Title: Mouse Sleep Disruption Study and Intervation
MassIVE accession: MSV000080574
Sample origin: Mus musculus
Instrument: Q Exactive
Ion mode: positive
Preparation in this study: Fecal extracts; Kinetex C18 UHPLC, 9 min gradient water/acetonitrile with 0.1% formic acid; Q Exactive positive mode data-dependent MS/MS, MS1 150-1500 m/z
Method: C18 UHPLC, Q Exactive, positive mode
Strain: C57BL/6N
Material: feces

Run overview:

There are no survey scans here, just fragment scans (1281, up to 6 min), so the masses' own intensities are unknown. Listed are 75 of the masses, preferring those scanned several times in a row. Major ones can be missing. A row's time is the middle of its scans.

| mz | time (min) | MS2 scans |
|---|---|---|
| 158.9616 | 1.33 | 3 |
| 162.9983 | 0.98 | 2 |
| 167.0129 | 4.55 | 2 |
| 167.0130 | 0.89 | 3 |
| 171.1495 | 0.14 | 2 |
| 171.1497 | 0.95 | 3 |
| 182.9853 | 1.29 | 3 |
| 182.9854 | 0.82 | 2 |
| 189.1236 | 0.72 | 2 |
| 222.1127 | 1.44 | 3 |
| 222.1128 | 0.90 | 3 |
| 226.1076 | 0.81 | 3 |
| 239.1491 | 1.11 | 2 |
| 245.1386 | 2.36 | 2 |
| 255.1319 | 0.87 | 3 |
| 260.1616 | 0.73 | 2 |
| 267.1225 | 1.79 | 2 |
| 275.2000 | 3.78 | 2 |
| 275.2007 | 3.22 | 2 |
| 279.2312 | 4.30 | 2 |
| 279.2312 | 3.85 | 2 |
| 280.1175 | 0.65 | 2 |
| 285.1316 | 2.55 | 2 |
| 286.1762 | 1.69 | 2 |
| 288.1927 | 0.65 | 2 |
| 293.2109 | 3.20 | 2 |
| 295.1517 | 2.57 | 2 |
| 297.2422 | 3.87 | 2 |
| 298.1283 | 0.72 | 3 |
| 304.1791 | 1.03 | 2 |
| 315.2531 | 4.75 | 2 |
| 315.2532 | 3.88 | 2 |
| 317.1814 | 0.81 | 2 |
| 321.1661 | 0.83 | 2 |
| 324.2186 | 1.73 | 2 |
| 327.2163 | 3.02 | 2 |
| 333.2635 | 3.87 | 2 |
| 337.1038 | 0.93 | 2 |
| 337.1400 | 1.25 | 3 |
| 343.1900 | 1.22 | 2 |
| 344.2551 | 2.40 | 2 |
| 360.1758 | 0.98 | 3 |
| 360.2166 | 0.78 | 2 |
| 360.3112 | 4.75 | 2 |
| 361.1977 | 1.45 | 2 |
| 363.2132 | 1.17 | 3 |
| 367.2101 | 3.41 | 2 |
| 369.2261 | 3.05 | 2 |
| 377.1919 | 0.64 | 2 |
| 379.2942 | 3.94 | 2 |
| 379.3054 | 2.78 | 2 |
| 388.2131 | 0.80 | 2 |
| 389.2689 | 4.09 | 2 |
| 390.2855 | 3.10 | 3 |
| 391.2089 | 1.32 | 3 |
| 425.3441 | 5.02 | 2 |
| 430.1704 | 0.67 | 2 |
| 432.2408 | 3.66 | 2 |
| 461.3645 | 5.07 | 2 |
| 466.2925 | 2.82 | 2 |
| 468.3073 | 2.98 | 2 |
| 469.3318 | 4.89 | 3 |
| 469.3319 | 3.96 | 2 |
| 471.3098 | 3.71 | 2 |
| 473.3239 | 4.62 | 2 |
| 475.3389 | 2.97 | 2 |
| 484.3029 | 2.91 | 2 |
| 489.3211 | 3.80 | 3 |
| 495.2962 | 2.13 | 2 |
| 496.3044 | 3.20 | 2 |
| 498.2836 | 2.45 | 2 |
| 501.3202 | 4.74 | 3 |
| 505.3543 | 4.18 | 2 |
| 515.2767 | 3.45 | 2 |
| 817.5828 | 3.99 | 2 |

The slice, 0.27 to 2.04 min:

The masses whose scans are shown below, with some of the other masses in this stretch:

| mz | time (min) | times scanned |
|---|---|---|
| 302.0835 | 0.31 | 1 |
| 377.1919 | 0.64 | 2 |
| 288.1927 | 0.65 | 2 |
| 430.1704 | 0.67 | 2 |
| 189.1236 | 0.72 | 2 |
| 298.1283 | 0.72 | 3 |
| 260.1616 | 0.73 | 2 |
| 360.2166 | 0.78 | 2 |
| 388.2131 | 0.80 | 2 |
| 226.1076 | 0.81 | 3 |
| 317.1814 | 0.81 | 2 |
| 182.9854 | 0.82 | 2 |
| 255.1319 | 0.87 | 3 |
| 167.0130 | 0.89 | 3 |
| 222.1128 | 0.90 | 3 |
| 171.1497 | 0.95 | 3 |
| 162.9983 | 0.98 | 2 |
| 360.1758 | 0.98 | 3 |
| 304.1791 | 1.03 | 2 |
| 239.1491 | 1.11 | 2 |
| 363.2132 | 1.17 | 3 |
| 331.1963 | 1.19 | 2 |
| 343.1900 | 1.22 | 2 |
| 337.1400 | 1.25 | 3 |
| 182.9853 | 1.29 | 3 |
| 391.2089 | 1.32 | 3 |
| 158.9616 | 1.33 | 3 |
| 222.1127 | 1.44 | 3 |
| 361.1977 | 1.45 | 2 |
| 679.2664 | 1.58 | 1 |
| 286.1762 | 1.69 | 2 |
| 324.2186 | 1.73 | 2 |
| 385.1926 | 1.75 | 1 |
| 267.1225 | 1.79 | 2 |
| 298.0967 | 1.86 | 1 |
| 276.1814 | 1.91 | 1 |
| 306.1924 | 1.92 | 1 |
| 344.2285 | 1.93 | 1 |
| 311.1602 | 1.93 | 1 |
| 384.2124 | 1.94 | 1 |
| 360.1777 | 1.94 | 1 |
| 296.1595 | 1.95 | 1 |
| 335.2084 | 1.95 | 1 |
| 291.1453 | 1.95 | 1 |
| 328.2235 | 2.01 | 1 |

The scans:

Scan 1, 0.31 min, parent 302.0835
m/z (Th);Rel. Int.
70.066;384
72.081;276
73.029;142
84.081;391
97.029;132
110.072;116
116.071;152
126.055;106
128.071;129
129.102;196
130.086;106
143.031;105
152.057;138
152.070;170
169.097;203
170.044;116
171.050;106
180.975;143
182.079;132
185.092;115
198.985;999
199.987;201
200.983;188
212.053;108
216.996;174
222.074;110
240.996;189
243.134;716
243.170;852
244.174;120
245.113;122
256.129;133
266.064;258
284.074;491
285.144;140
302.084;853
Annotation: Likely formula C10H17NO8 ([M+Na]+, ion C10H17NNaO8+). Estimated probability 0.80.
Candidates for C10H17NO8 [M+Na]+, with the chance of each:
- CC(=O)NC1C(O)CC(O)(C(=O)O)OC1C(O)CO (0.33)
- something else (0.67)
Fragment ions:
- 302.084 C10H17NNaO8+ precursor
- 284.074 C10H15NNaO7+ loss of H2O
- 222.074 C9H13NNaO4+ loss of CH4O4
- 216.996 C5H6NaO8+ loss of C5H11N
- 212.053 C7H11NNaO5+ loss of C3H6O3
- 198.985 C5H4NaO7+ loss of C5H13NO
- 182.079 C7H13NNaO3+ loss of C3H4O5
- 171.050 C4H11O7+ loss of C6H6NNaO
- 170.044 C5H9NNaO4+ loss of C5H8O4
- 152.070 C8H10NO2+
- 143.031 C4H8NaO4+ loss of C6H9NO4
- 130.086 C6H12NO2+ loss of C4H5NaO6
- 128.071 C6H10NO2+ loss of C4H7NaO6
- 126.055 C6H8NO2+ loss of C4H9NaO6
- 116.071 C5H10NO2+ loss of C5H7NaO6
- 97.029 C5H5O2+
- 84.081 C5H10N+
- 73.029 C3H5O2+
- 72.081 C4H10N+
- 70.066 C4H8N+

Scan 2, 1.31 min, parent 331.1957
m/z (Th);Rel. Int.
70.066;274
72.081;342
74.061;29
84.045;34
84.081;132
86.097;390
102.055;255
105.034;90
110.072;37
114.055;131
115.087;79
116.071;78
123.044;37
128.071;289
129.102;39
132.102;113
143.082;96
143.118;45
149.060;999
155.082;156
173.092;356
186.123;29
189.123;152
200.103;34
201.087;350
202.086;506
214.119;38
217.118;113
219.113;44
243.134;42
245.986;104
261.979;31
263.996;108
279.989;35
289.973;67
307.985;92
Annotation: Best ion formula, uncertain: C14H27N4O5+. This scan alone may not settle the call. Estimated probability 0.63.
Fragment ions:
- 243.134 C11H19N2O4+ loss of C3H8N2O
- 219.113 C12H15N2O2+
- 217.118 C9H17N2O4+ loss of C5H10N2O
- 202.086 C12H12NO2+
- 201.087 C8H13N2O4+ loss of C6H14N2O
- 189.123 C8H17N2O3+ loss of C6H10N2O2
- 173.092 C7H13N2O3+ loss of C7H14N2O2
- 155.082 C7H11N2O2+ loss of C7H16N2O3
- 149.060 C9H9O2+
- 143.118 C7H15N2O+ loss of C7H12N2O4
- 143.082 C6H11N2O2+ loss of C8H16N2O3
- 132.102 C6H14NO2+ loss of C8H13N3O3
- 128.071 C6H10NO2+
- 116.071 C5H10NO2+
- 115.087 C5H11N2O+
- 114.055 C5H8NO2+
- 105.034 C7H5O+
- 102.055 C4H8NO2+
- 86.097 C5H12N+
- 84.081 C5H10N+
- 72.081 C4H10N+
- 70.066 C4H8N+

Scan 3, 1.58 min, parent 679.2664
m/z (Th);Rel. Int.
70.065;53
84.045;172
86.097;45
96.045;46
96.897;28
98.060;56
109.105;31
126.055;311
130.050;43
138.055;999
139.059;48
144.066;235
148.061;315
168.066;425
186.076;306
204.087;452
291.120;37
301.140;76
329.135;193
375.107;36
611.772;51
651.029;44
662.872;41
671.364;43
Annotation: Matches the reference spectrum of (NAG)(anNAM)-Ae. Formula C27H42N4O16, ion [M+H]+, structure C1OC2OC1C(OC1OC(CO)C(O)C(O)C1NC(C)=O)C(OC(C)C(=O)NC(C)C(=O)NC(CCC(=O)O)C(=O)O)C2NC(C)=O. Belongs to Carboxylic acids and derivatives.
Fragment ions:
- 301.140 C13H21N2O6+
- 291.120 C11H19N2O7+ (*OC(C)C(=O)NC(C)C(=O)NC(CCC(=O)O)C(=O)O)
- 204.087 C8H14NO5+ HexNAc oxonium
- 186.076 C8H12NO4+
- 168.066 C8H10NO3+
- 148.061 C5H10NO4+ (*NC(CCC(=O)O)C(=O)O)
- 144.066 C6H10NO3+
- 138.055 C7H8NO2+
- 126.055 C6H8NO2+
- 98.060 C5H8NO+
- 84.045 C4H6NO+

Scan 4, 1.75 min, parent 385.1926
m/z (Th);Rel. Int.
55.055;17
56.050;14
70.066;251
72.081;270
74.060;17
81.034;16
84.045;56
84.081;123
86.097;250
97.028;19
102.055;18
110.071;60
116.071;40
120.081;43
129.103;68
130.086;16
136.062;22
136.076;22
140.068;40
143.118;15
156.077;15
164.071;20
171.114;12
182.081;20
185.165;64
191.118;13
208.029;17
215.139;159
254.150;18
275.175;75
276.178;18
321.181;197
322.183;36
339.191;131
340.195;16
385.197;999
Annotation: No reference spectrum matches. No formula scored well. By mass alone: 129.103 C6H13N2O+, 120.081 C8H10N+, 116.071 C5H10NO2+, 102.055 C4H8NO2+, 86.097 C5H12N+, 84.081 C5H10N+, 84.045 C4H6NO+, 74.060 C3H8NO+, 72.081 C4H10N+, 70.066 C4H8N+, 56.050 C3H6N+, 55.055 C4H7+. Possible markers: 120.081 (phenylalanine immonium), 86.097 (leucine or isoleucine immonium), 84.081 (lysine or pipecolate immonium).

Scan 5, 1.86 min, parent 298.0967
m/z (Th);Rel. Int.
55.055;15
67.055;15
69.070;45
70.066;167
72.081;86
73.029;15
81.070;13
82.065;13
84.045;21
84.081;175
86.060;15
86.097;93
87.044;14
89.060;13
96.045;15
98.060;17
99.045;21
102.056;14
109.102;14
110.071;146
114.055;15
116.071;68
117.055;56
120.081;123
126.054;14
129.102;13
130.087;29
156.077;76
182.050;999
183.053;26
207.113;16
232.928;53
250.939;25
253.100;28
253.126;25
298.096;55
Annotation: Likely formula C11H15N5O3S ([M+H]+, ion C11H16N5O3S+). Estimated probability 0.92. Class: Purine nucleosides.
Fragment ions:
- 298.096 C11H16N5O3S+ precursor
- 182.050 C6H8N5S+ loss of C5H8O3
- 156.077 C6H10N3O2+ loss of C5H6N2OS
- 120.081 C8H10N+ loss of C3H6N4O3S
- 117.055 C5H9O3+ loss of C6H7N5S
- 116.071 C5H10NO2+ loss of C6H6N4OS
- 110.071 C5H8N3+ loss of C6H8N2O3S
- 86.097 C5H12N+
- 84.081 C5H10N+
- 72.081 C4H10N+
- 70.066 C4H8N+
- 69.070 C5H9+

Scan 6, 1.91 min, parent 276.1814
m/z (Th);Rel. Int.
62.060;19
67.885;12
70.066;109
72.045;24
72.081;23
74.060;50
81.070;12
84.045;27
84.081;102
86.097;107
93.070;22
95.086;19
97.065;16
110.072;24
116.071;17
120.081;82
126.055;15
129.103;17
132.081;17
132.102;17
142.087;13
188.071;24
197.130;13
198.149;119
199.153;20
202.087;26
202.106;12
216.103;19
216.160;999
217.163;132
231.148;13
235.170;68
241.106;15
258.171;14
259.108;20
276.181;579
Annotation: Likely formula C13H25NO5 ([M+H]+, ion C13H26NO5+). Estimated probability 0.84.
Fragment ions:
- 276.181 C13H26NO5+ precursor
- 216.160 C11H22NO3+ loss of C2H4O2
- 198.149 C11H20NO2+ loss of C2H6O3
- 120.081 C8H10N+
- 86.097 C5H12N+ loss of C8H14O5
- 84.081 C5H10N+ loss of C8H16O5
- 74.060 C3H8NO+
- 70.066 C4H8N+

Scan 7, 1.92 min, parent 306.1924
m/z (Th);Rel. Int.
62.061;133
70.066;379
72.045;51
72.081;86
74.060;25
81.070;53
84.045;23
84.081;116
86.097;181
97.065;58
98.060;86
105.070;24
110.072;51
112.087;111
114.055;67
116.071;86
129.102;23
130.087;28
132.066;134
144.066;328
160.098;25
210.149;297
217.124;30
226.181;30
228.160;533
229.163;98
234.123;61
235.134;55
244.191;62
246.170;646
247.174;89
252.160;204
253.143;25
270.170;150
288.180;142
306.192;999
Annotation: Likely formula C14H27NO6 ([M+H]+, ion C14H28NO6+). Estimated probability 0.87.
Fragment ions:
- 306.192 C14H28NO6+ precursor
- 288.180 C14H26NO5+ loss of H2O
- 270.170 C14H24NO4+ loss of 2 H2O
- 252.160 C14H22NO3+ loss of 3 H2O
- 246.170 C12H24NO4+ loss of C2H4O2
- 244.191 C13H26NO3+ loss of CH2O3
- 235.134 C14H19O3+
- 228.160 C12H22NO3+ loss of C2H6O3
- 226.181 C13H24NO2+ loss of CH4O4
- 217.124 C14H17O2+
- 210.149 C12H20NO2+
- 144.066 C6H10NO3+ loss of C8H18O3
- 132.066 C5H10NO3+ loss of C9H18O3
- 130.087 C6H12NO2+ loss of C8H16O4
- 116.071 C5H10NO2+ loss of C9H18O4
- 114.055 C5H8NO2+ loss of C9H20O4
- 98.060 C5H8NO+
- 97.065 C6H9O+
- 86.097 C5H12N+
- 84.081 C5H10N+
- 81.070 C6H9+
- 72.081 C4H10N+
- 72.045 C3H6NO+
- 70.066 C4H8N+
- 62.061 C2H8NO+

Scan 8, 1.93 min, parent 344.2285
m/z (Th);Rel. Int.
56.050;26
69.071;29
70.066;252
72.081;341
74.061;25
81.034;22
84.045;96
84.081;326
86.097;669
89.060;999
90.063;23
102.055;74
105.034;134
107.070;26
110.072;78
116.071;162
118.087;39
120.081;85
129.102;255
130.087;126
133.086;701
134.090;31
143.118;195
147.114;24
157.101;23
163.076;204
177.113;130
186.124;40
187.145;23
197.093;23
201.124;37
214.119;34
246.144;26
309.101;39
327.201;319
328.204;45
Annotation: Best ion formula, uncertain: C14H34NO8+. Estimated probability 0.57.
Fragment ions:
- 327.201 C14H31O8+ loss of NH3
- 177.113 C8H17O4+
- 163.076 C10H11O2+
- 133.086 C6H13O3+
- 105.034 C7H5O+
- 89.060 C4H9O2+

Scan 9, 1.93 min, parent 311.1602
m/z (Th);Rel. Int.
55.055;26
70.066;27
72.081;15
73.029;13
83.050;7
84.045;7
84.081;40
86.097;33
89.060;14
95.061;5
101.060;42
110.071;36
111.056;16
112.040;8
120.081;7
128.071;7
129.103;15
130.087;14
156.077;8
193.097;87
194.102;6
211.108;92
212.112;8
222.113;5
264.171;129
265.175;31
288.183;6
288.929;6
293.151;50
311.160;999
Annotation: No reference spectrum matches. No formula scored well. Precursor loses H2O to 293.151. By mass alone: 130.087 C6H12NO2+, 129.103 C6H13N2O+, 128.071 C6H10NO2+, 120.081 C8H10N+, 112.040 C5H6NO2+, 111.056 C5H7N2O+, 89.060 C4H9O2+, 86.097 C5H12N+, 84.081 C5H10N+, 84.045 C4H6NO+, 83.050 C5H7O+, 73.029 C3H5O2+, 72.081 C4H10N+, 70.066 C4H8N+, 55.055 C4H7+. Possible markers: 86.097 (leucine or isoleucine immonium), 84.081 (lysine or pipecolate immonium), 70.066 (proline immonium).

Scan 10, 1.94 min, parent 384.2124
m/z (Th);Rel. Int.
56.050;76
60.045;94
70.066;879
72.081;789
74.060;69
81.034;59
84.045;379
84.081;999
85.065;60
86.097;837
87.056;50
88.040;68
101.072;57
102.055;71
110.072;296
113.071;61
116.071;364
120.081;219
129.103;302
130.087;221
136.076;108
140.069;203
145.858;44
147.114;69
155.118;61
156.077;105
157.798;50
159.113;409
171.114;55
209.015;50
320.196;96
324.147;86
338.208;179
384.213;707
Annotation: The ion is C18H30N3O6+. Another ion of the same compound would help confirm this. Estimated probability 0.94.
Fragment ions:
- 384.213 C18H30N3O6+ precursor
- 338.208 C17H28N3O4+ loss of CH2O2
- 320.196 C17H26N3O3+ loss of CH2O2 + H2O
- 171.114 C8H15N2O2+
- 159.113 C7H15N2O2+
- 156.077 C6H10N3O2+
- 155.118 C8H15N2O+
- 136.076 C8H10NO+
- 130.087 C6H12NO2+
- 129.103 C6H13N2O+
- 120.081 C8H10N+
- 116.071 C5H10NO2+
- 113.071 C5H9N2O+
- 110.072 C5H8N3+
- 102.055 C4H8NO2+
- 101.072 C4H9N2O+
- 88.040 C3H6NO2+
- 87.056 C3H7N2O+
- 86.097 C5H12N+
- 85.065 C5H9O+
- 84.081 C5H10N+
- 84.045 C4H6NO+
- 81.034 C5H5O+
- 74.060 C3H8NO+
- 72.081 C4H10N+
- 70.066 C4H8N+
- 60.045 C2H6NO+
- 56.050 C3H6N+

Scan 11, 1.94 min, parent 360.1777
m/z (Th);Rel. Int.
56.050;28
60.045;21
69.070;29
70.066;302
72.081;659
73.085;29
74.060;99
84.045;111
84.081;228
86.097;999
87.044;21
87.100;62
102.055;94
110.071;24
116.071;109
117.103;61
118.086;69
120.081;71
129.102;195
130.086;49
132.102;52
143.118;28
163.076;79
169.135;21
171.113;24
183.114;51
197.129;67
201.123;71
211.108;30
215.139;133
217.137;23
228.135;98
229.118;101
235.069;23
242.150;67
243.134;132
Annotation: Best ion formula, uncertain: C15H26N3O7+. The call may need more than this one scan. Estimated probability 0.52.
Fragment ions:
- 243.134 C11H19N2O4+ loss of C4H7NO3
- 242.150 C11H20N3O3+ loss of C4H6O4
- 229.118 C10H17N2O4+ loss of C5H9NO3
- 228.135 C10H18N3O3+ loss of C5H8O4
- 215.139 C10H19N2O3+ loss of C5H7NO4
- 201.123 C9H17N2O3+ loss of C6H9NO4
- 197.129 C10H17N2O2+ loss of C5H9NO5
- 183.114 C9H15N2O2+ loss of C6H11NO5
- 163.076 C10H11O2+ loss of C5H15N3O5
- 132.102 C6H14NO2+
- 130.086 C6H12NO2+
- 129.102 C6H13N2O+
- 120.081 C8H10N+
- 118.086 C5H12NO2+
- 117.103 C5H13N2O+
- 116.071 C5H10NO2+
- 102.055 C4H8NO2+
- 86.097 C5H12N+
- 84.081 C5H10N+
- 84.045 C4H6NO+
- 74.060 C3H8NO+
- 72.081 C4H10N+
- 70.066 C4H8N+

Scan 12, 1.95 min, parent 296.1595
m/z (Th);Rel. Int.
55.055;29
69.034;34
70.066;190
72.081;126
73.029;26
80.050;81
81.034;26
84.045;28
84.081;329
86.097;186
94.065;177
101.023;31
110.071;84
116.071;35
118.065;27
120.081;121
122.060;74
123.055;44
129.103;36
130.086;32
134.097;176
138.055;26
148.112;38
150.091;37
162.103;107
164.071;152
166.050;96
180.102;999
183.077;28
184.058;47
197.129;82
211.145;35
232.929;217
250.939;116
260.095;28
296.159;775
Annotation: Best ion formula, uncertain: C14H22N3O4+. This scan alone may not settle the call. Estimated probability 0.87.
Candidates for C14H18N2O4 [M+NH4]+, with the chance of each:
- tyrosyl-proline, NC(Cc1ccc(O)cc1)C(=O)N1CCCC1C(=O)O (0.12)
- prolyltyrosine, O=C(O)C(Cc1ccc(O)cc1)NC(=O)C1CCCN1 (0.04)
- something else (0.84)
Fragment ions:
- 296.159 C14H22N3O4+ precursor
- 197.129 C10H17N2O2+ loss of C4H5NO2
- 180.102 C10H14NO2+ loss of C4H8N2O2
- 166.050 C8H8NO3+ loss of C6H14N2O
- 164.071 C9H10NO2+ loss of C5H12N2O2
- 162.103 C9H12N3+ loss of C5H10O4
- 134.097 C9H12N+ loss of C5H10N2O4
- 123.055 C6H7N2O+ loss of C8H15NO3
- 122.060 C7H8NO+ loss of C7H14N2O3
- 120.081 C8H10N+ loss of C6H12N2O4
- 110.071 C5H8N3+ loss of C9H14O4
- 94.065 C6H8N+
- 86.097 C5H12N+
- 84.081 C5H10N+
- 80.050 C5H6N+
- 72.081 C4H10N+
- 70.066 C4H8N+

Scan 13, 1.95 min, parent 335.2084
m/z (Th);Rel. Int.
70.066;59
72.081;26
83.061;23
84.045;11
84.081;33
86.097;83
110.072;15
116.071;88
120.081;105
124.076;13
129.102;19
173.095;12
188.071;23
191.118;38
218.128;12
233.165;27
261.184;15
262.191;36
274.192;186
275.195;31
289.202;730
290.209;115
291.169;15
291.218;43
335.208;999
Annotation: Best ion formula, uncertain: C17H27N4O3+. Another ion of the same compound would help confirm this. Estimated probability 0.56.
Fragment ions:
- 335.208 C17H27N4O3+ precursor
- 291.218 C16H27N4O+ loss of CO2
- 290.209 C16H26N4O+•
- 289.202 C16H25N4O+ loss of CH2O2
- 274.192 C16H24N3O+ loss of CH3NO2
- 262.191 C15H24N3O+ loss of C2H3NO2
- 191.118 C11H15N2O+ loss of C6H12N2O2
- 120.081 C8H10N+
- 116.071 C5H10NO2+
- 86.097 C5H12N+
- 84.081 C5H10N+
- 70.066 C4H8N+

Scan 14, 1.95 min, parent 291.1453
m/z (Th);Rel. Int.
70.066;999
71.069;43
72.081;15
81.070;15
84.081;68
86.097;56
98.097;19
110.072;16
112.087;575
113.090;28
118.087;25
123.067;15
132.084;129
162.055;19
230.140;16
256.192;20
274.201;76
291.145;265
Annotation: Best ion formula, uncertain: C14H19N4O3+. The call may need more than this one scan. Estimated probability 0.56.
Candidates for C14H18N4O3 [M+H]+, with the chance of each:
- N=C(N)NCC(O)CC(=O)NC(=O)C=Cc1ccccc1 (in silico) (0.11)
- something else (0.89)
Fragment ions:
- 291.145 C14H19N4O3+ precursor
- 112.087 C5H10N3+ loss of C9H9NO3
- 86.097 C5H12N+
- 84.081 C5H10N+
- 70.066 C4H8N+

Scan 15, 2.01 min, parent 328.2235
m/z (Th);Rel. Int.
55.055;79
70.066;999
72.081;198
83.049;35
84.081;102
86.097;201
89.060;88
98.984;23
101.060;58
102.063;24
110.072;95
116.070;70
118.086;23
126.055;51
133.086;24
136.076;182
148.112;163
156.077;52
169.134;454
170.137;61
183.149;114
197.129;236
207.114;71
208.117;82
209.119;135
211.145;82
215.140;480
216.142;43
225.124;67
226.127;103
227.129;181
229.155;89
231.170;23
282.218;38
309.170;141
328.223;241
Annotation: Likely formula C16H29N3O4 ([M+H]+, ion C16H30N3O4+). Estimated probability 0.94.
Fragment ions:
- 328.223 C16H30N3O4+ precursor
- 229.155 C11H21N2O3+ loss of C5H9NO
- 227.129 C12H19O4+ loss of C4H11N3
- 225.124 C11H17N2O3+ loss of C5H13NO
- 215.140 C10H19N2O3+ loss of C6H11NO
- 211.145 C11H19N2O2+ loss of C5H11NO2
- 209.119 C15H15N+•
- 197.129 C10H17N2O2+ loss of C6H13NO2
- 183.149 C10H19N2O+ loss of C6H11NO3
- 169.134 C9H17N2O+ loss of C7H13NO3
- 156.077 C6H10N3O2+ loss of C10H20O2
- 148.112 C10H14N+ loss of C6H16N2O4
- 136.076 C8H10NO+ loss of C8H20N2O3
- 126.055 C6H8NO2+
- 116.070 C5H10NO2+
- 110.072 C5H8N3+
- 101.060 C5H9O2+
- 86.097 C5H12N+
- 84.081 C5H10N+
- 72.081 C4H10N+
- 70.066 C4H8N+
- 55.055 C4H7+

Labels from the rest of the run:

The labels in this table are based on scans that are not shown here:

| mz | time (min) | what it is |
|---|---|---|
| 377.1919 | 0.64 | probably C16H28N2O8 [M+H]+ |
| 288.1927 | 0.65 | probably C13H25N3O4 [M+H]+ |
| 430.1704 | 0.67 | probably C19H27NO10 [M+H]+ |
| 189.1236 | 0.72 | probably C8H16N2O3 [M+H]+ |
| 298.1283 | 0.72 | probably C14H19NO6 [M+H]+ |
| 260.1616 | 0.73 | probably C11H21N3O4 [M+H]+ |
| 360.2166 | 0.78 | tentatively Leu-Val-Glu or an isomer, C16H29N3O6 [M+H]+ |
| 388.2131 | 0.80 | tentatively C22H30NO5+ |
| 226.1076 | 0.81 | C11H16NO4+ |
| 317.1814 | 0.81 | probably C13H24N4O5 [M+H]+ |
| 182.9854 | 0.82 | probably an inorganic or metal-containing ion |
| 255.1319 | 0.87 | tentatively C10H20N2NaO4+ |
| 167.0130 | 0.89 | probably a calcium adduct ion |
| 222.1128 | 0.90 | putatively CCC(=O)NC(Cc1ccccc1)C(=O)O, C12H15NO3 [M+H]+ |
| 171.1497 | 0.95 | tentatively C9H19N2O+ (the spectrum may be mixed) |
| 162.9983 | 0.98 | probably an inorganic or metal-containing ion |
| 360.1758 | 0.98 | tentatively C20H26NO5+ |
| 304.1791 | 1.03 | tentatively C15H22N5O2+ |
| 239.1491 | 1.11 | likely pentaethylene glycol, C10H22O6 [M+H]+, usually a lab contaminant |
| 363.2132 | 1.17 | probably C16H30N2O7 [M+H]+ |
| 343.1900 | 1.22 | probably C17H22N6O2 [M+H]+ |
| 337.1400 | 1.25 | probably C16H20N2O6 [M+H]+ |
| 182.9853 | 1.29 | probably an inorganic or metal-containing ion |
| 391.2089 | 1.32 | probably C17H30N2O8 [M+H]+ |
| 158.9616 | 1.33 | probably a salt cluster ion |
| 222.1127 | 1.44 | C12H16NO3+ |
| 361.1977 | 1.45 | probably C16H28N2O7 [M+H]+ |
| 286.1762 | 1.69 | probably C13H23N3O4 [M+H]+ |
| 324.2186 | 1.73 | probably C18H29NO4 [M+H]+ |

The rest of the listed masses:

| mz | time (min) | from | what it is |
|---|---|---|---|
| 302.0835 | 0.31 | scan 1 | probably C10H17NO8 [M+Na]+ |
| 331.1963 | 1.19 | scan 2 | tentatively C14H27N4O5+ |
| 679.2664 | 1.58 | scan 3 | putatively (NAG)(anNAM)-Ae, C27H42N4O16 [M+H]+ |
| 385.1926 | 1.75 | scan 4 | unlabelled |
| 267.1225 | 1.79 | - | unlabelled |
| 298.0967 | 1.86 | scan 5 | probably C11H15N5O3S [M+H]+ |
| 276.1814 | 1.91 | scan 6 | probably C13H25NO5 [M+H]+ |
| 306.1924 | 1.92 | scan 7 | probably C14H27NO6 [M+H]+ |
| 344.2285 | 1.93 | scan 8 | tentatively C14H34NO8+ |
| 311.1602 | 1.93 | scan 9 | unlabelled |
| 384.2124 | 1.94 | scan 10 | probably C18H30N3O6+ |
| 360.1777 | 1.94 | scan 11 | tentatively C15H26N3O7+ |
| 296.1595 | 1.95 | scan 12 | tentatively C14H22N3O4+ |
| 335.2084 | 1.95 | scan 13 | tentatively C17H27N4O3+ |
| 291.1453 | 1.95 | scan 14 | tentatively C14H19N4O3+ |
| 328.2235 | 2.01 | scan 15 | probably C16H29N3O4 [M+H]+ |